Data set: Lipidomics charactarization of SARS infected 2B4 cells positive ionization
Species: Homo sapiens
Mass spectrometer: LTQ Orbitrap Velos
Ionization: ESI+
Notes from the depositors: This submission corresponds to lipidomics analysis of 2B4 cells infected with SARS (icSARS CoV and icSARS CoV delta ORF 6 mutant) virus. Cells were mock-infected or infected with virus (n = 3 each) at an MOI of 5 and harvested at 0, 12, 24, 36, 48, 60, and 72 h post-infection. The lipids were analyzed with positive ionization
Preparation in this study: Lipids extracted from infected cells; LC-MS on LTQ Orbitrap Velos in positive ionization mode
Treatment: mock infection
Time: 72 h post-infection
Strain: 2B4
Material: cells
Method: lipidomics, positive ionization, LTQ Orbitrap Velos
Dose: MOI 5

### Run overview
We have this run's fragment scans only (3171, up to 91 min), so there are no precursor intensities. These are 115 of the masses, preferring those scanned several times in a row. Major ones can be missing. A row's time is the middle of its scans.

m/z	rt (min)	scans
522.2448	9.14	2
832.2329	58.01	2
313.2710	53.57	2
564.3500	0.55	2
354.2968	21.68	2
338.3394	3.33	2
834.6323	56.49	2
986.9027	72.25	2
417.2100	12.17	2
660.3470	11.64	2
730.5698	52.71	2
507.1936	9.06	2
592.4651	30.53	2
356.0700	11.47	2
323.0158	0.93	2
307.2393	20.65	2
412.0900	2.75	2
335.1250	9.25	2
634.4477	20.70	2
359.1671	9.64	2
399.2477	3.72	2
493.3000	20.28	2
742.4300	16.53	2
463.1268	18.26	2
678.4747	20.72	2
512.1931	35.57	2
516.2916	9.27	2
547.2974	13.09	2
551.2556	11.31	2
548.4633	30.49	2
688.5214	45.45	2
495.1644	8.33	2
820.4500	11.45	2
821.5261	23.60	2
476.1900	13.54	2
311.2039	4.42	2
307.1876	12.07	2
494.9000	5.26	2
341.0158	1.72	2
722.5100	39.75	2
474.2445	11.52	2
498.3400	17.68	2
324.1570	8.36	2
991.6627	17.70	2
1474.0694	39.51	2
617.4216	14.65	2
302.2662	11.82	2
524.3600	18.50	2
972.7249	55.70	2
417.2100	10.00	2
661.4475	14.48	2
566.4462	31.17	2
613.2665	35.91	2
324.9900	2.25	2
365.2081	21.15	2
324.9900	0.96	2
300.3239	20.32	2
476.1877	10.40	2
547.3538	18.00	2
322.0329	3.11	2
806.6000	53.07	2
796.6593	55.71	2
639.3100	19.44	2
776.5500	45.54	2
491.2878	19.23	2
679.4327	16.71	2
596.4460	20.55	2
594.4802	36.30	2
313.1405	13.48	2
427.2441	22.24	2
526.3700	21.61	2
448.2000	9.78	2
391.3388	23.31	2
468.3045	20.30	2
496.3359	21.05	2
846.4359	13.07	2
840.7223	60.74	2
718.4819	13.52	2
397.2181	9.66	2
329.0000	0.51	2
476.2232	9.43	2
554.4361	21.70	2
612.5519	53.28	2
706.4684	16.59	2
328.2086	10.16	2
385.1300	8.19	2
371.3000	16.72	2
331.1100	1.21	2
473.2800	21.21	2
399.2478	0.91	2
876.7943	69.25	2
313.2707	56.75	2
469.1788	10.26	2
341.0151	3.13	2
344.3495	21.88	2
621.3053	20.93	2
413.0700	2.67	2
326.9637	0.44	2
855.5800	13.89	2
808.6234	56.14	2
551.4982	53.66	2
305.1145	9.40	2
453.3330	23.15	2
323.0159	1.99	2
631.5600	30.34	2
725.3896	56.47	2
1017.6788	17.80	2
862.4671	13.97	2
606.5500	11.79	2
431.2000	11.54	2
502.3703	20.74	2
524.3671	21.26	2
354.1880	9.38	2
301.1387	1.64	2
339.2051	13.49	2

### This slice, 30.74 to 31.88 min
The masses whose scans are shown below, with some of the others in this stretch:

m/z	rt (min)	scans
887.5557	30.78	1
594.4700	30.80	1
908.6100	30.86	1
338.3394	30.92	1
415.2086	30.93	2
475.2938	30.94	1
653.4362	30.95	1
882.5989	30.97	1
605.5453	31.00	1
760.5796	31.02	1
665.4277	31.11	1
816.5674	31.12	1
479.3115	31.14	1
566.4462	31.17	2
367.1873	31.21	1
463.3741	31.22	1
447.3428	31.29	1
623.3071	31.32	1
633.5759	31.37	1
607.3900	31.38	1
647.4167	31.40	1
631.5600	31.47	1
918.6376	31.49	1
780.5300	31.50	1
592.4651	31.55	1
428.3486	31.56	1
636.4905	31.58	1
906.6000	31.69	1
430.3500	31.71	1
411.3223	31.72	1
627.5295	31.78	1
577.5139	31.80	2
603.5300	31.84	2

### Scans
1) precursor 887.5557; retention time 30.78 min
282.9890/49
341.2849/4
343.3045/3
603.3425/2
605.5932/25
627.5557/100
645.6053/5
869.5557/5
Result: A weak lead: PI 38:4, C47H83O13P, [M+H]+. A better scan would help confirm this. Confidence 0.66.

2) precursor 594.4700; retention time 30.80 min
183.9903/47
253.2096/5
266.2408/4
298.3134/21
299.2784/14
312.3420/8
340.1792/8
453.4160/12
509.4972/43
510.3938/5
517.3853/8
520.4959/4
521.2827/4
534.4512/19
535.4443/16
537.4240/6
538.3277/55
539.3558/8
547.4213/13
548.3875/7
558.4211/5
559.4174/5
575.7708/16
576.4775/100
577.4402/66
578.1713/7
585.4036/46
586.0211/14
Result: Best ion formula, uncertain: C35H64NO6+. A better scan would help confirm this.

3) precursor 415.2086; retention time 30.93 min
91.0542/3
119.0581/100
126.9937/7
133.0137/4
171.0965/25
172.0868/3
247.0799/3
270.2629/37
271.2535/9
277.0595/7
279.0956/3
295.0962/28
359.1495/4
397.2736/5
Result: Best ion formula, uncertain: C24H31O6+. A better scan would help confirm this. Much of the strong signal is not assigned to this ion.

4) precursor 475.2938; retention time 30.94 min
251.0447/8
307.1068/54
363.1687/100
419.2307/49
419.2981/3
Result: Likely formula C28H43O4P ([M+H]+, ion C28H44O4P+). Confidence 0.99. Likely class: Organic phosphoric acids and derivatives.
Ranked candidates for C28H43O4P [M+H]+: bis(2,4-ditert-butylphenyl) hydrogen phosphate, CC(C)(C)c1ccc(OP(=O)(O)Oc2ccc(C(C)(C)C)cc2C(C)(C)C)c(C(C)(C)C)c1: 0.36; not listed: 0.64
Assigned peaks: 251.0447 = C12H12O4P+; 307.1068 = C16H20O4P+; 363.1687 = C20H28O4P+; 419.2307 = C24H36O4P+ loss of C4H8

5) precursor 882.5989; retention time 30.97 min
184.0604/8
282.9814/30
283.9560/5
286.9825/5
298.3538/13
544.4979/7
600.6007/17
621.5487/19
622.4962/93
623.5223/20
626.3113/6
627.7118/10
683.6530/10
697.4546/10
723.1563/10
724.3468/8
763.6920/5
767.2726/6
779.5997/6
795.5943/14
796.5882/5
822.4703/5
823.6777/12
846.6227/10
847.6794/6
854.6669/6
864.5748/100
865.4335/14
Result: Best ion formula, uncertain: C45H89NO13P+. Another ion of the same compound would help confirm this.

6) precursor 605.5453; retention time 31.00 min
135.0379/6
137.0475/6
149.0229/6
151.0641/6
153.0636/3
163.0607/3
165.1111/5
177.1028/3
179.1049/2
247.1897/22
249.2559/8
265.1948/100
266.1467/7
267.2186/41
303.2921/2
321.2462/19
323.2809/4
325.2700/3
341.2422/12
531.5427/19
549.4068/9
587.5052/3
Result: Best ion formula, uncertain: C39H73O4+. A better scan would help confirm this.

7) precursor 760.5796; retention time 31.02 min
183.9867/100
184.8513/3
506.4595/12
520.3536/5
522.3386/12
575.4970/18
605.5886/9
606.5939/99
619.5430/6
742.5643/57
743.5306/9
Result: Best ion formula, uncertain: C42H83NO8P+. A better scan would help confirm this.

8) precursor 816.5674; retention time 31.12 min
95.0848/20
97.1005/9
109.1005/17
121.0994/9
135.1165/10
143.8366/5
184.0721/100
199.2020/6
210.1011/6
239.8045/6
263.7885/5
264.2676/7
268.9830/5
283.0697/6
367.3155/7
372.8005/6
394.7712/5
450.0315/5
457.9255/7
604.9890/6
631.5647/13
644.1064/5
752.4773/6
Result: Small ions: 135.1165 C10H15+, 109.1005 C8H13+, 97.1005 C7H13+, 95.0848 C7H11+.

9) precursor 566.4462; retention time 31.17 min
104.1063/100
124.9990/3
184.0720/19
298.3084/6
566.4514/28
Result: Ion formula C30H65NO6P+; adduct and structure open. Confidence 1.00. Likely class: Glycerophospholipids.
Assigned peaks: 104.1063 = C5H14NO+; 184.0720 = C5H15NO4P+; 298.3084 = C19H40NO+; 566.4514 = C30H65NO6P+ (precursor)

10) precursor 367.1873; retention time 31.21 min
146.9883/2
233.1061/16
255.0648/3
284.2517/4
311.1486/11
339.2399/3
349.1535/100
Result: Ion formula C23H27O4+; adduct and structure open. A better scan would help confirm this. Much of the strong signal is not assigned to this ion.

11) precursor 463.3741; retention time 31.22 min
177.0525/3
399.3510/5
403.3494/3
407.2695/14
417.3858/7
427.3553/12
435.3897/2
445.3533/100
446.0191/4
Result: Ion formula C29H51O4+; adduct and structure open. A better scan would help confirm this. Much of the strong signal is not assigned to this ion.

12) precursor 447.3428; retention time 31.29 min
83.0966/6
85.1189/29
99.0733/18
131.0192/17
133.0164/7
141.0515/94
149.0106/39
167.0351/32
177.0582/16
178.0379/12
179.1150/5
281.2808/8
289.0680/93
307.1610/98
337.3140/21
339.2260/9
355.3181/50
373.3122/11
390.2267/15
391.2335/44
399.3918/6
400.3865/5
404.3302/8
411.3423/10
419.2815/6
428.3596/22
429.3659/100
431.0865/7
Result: Best ion formula, uncertain: C28H47O4+. Much of the strong signal is not assigned to this ion.

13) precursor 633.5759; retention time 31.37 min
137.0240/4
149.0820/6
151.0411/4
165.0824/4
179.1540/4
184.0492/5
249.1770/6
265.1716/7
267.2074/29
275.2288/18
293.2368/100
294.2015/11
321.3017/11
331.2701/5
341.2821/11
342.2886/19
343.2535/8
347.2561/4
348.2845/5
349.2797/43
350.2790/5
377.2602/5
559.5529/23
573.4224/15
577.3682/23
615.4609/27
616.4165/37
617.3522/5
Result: Best ion formula, uncertain: C41H77O4+. A better scan would help confirm this.

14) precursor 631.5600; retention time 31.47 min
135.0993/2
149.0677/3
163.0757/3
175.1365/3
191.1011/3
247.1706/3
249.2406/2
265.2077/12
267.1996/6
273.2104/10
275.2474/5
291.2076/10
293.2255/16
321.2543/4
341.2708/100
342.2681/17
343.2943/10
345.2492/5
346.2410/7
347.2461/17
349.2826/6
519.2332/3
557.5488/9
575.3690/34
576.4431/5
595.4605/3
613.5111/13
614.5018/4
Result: Ion formula C41H75O4+; adduct and structure open. A better scan would help confirm this.

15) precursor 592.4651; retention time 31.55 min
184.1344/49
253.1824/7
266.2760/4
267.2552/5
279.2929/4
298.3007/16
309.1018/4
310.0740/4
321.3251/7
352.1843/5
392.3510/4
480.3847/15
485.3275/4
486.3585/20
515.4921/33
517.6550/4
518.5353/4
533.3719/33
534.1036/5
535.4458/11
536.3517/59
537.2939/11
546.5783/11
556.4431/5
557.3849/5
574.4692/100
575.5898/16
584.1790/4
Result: Ion formula C32H67NO6P+; adduct and structure open. A better scan would help confirm this.

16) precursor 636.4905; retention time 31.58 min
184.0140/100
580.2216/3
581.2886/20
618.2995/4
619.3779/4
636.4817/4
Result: A weak lead: PC O-26:0, C34H70NO7P, [M+H]+. A better scan would help confirm this. Confidence 0.69.
Assigned peaks: 184.0140 = C7H7NO3P+

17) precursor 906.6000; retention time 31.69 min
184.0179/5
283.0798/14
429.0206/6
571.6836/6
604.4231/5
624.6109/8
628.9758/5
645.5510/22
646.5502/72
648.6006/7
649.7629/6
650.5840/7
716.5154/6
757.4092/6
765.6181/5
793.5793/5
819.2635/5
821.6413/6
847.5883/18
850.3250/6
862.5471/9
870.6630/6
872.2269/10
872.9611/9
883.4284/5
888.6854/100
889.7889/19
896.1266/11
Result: Best ion formula, uncertain: C47H89NO13P+.

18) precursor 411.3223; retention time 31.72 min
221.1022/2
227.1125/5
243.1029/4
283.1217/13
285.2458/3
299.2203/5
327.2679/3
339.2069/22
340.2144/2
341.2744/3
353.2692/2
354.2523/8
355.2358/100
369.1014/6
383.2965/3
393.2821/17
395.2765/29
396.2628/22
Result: Best ion formula, uncertain: C28H43O2+. A better scan would help confirm this. Much of the strong signal is not assigned to this ion.

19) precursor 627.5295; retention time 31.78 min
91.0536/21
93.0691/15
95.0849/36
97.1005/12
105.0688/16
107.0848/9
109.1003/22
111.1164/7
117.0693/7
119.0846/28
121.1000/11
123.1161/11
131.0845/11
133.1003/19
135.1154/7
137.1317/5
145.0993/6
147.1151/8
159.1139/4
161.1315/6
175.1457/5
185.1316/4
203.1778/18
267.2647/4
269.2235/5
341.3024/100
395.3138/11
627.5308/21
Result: Likely formula C41H72O5 ([M+H-H2O]+, ion C41H71O4+). Confidence 0.95. Likely class: Glycerolipids.
Assigned peaks: 91.0536 = C7H7+; 93.0691 = C7H9+; 95.0849 = C7H11+; 97.1005 = C7H13+; 105.0688 = C8H9+; 107.0848 = C8H11+; 109.1003 = C8H13+; 111.1164 = C8H15+; 117.0693 = C9H9+; 119.0846 = C9H11+; 121.1000 = C9H13+; 123.1161 = C9H15+; 131.0845 = C10H11+; 133.1003 = C10H13+; 135.1154 = C10H15+; 137.1317 = C10H17+; 145.0993 = C11H13+; 147.1151 = C11H15+; 161.1315 = C12H17+; 185.1316 = C14H17+; 203.1778 = C15H23+; 269.2235 = C20H29+; 341.3024 = C21H41O3+; 395.3138 = C24H43O4+; 627.5308 = C41H71O4+ (precursor)

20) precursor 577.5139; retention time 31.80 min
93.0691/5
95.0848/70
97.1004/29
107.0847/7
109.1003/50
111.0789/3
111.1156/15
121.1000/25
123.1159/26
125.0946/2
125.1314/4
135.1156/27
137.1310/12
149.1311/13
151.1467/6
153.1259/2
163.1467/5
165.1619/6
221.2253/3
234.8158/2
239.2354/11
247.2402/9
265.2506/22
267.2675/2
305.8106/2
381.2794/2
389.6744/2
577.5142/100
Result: Ion formula C37H69O4+; adduct and structure open. Confidence 1.00. Likely class: Glycerolipids.
Assigned peaks: 93.0691 = C7H9+; 95.0848 = C7H11+; 97.1004 = C7H13+; 107.0847 = C8H11+; 109.1003 = C8H13+; 111.0789 = C7H11O+; 111.1156 = C8H15+; 121.1000 = C9H13+; 123.1159 = C9H15+; 125.1314 = C9H17+; 135.1156 = C10H15+; 137.1310 = C10H17+; 149.1311 = C11H17+; 151.1467 = C11H19+; 163.1467 = C12H19+; 165.1619 = C12H21+; 221.2253 = C16H29+; 239.2354 = C16H31O+; 247.2402 = C18H31+; 265.2506 = C18H33O+; 577.5142 = C37H69O4+ (precursor)

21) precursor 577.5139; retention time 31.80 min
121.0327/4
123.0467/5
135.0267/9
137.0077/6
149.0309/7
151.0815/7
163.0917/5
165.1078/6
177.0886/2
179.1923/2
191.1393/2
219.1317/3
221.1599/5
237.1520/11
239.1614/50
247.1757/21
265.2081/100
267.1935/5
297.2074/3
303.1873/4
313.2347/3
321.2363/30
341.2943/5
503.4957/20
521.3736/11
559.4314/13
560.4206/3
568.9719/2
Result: Ion formula C37H69O4+; adduct and structure open. A better scan would help confirm this.

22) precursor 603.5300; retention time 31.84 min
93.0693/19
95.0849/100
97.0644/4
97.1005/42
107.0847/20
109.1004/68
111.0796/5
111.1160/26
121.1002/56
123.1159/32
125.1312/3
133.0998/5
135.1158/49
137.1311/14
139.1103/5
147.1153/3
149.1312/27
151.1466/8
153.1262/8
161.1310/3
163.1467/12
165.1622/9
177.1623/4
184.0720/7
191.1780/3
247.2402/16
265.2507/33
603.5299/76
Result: Likely formula C39H72O5 ([M+H-H2O]+, ion C39H71O4+). Confidence 0.96. Likely class: Glycerolipids.
Assigned peaks: 93.0693 = C7H9+; 95.0849 = C7H11+; 97.0644 = C6H9O+; 97.1005 = C7H13+; 107.0847 = C8H11+; 109.1004 = C8H13+; 111.0796 = C7H11O+; 111.1160 = C8H15+; 121.1002 = C9H13+; 123.1159 = C9H15+; 133.0998 = C10H13+; 135.1158 = C10H15+; 137.1311 = C10H17+; 139.1103 = C9H15O+; 149.1312 = C11H17+; 151.1466 = C11H19+; 153.1262 = C10H17O+; 163.1467 = C12H19+; 165.1622 = C12H21+; 247.2402 = C18H31+; 265.2507 = C18H33O+; 603.5299 = C39H71O4+ (precursor)

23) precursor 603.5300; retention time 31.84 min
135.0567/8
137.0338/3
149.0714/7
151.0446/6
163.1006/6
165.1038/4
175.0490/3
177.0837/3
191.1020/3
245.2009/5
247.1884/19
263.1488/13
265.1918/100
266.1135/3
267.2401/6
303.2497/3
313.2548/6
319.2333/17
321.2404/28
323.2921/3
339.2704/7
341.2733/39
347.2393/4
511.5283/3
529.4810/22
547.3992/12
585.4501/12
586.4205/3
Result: Ion formula C39H71O4+; adduct and structure open. A better scan would help confirm this.

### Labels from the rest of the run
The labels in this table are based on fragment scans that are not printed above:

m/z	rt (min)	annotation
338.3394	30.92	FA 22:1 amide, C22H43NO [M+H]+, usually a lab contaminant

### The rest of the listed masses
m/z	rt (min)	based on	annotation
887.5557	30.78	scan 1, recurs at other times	tentatively PI 38:4, C47H83O13P [M+H]+ (perhaps background, or a peak's tail)
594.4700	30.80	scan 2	tentatively C35H64NO6+
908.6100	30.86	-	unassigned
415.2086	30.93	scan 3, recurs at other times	tentatively C24H31O6+ (the spectrum may be mixed) (perhaps background, or a peak's tail)
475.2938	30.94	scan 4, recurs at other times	probably C28H43O4P [M+H]+ (perhaps background, or a peak's tail)
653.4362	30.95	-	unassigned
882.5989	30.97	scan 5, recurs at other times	tentatively C45H89NO13P+ (perhaps background, or a peak's tail)
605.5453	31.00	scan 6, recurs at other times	tentatively C39H73O4+ (perhaps background, or a peak's tail)
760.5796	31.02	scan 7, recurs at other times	tentatively C42H83NO8P+ (perhaps background, or a peak's tail)
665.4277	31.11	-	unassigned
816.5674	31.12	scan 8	unassigned
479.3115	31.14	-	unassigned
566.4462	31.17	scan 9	C30H65NO6P+
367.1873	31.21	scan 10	probably C23H27O4+ (the spectrum may be mixed)
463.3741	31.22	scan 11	probably C29H51O4+ (the spectrum may be mixed)
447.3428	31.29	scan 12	tentatively C28H47O4+ (the spectrum may be mixed)
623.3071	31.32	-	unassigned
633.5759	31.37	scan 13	tentatively C41H77O4+
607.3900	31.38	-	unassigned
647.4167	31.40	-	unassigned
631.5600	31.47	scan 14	probably C41H75O4+
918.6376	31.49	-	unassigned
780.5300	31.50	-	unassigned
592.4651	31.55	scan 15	probably C32H67NO6P+
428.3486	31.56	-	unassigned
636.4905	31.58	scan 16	tentatively PC O-26:0, C34H70NO7P [M+H]+
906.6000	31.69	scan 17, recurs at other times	tentatively C47H89NO13P+ (perhaps background, or a peak's tail)
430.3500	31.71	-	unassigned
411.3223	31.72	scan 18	tentatively C28H43O2+ (the spectrum may be mixed)
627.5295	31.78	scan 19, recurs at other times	probably C41H72O5 [M+H-H2O]+ (perhaps background, or a peak's tail)
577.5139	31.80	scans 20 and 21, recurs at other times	C37H69O4+ (perhaps background, or a peak's tail)
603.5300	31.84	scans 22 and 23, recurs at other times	probably C39H72O5 [M+H-H2O]+ (perhaps background, or a peak's tail)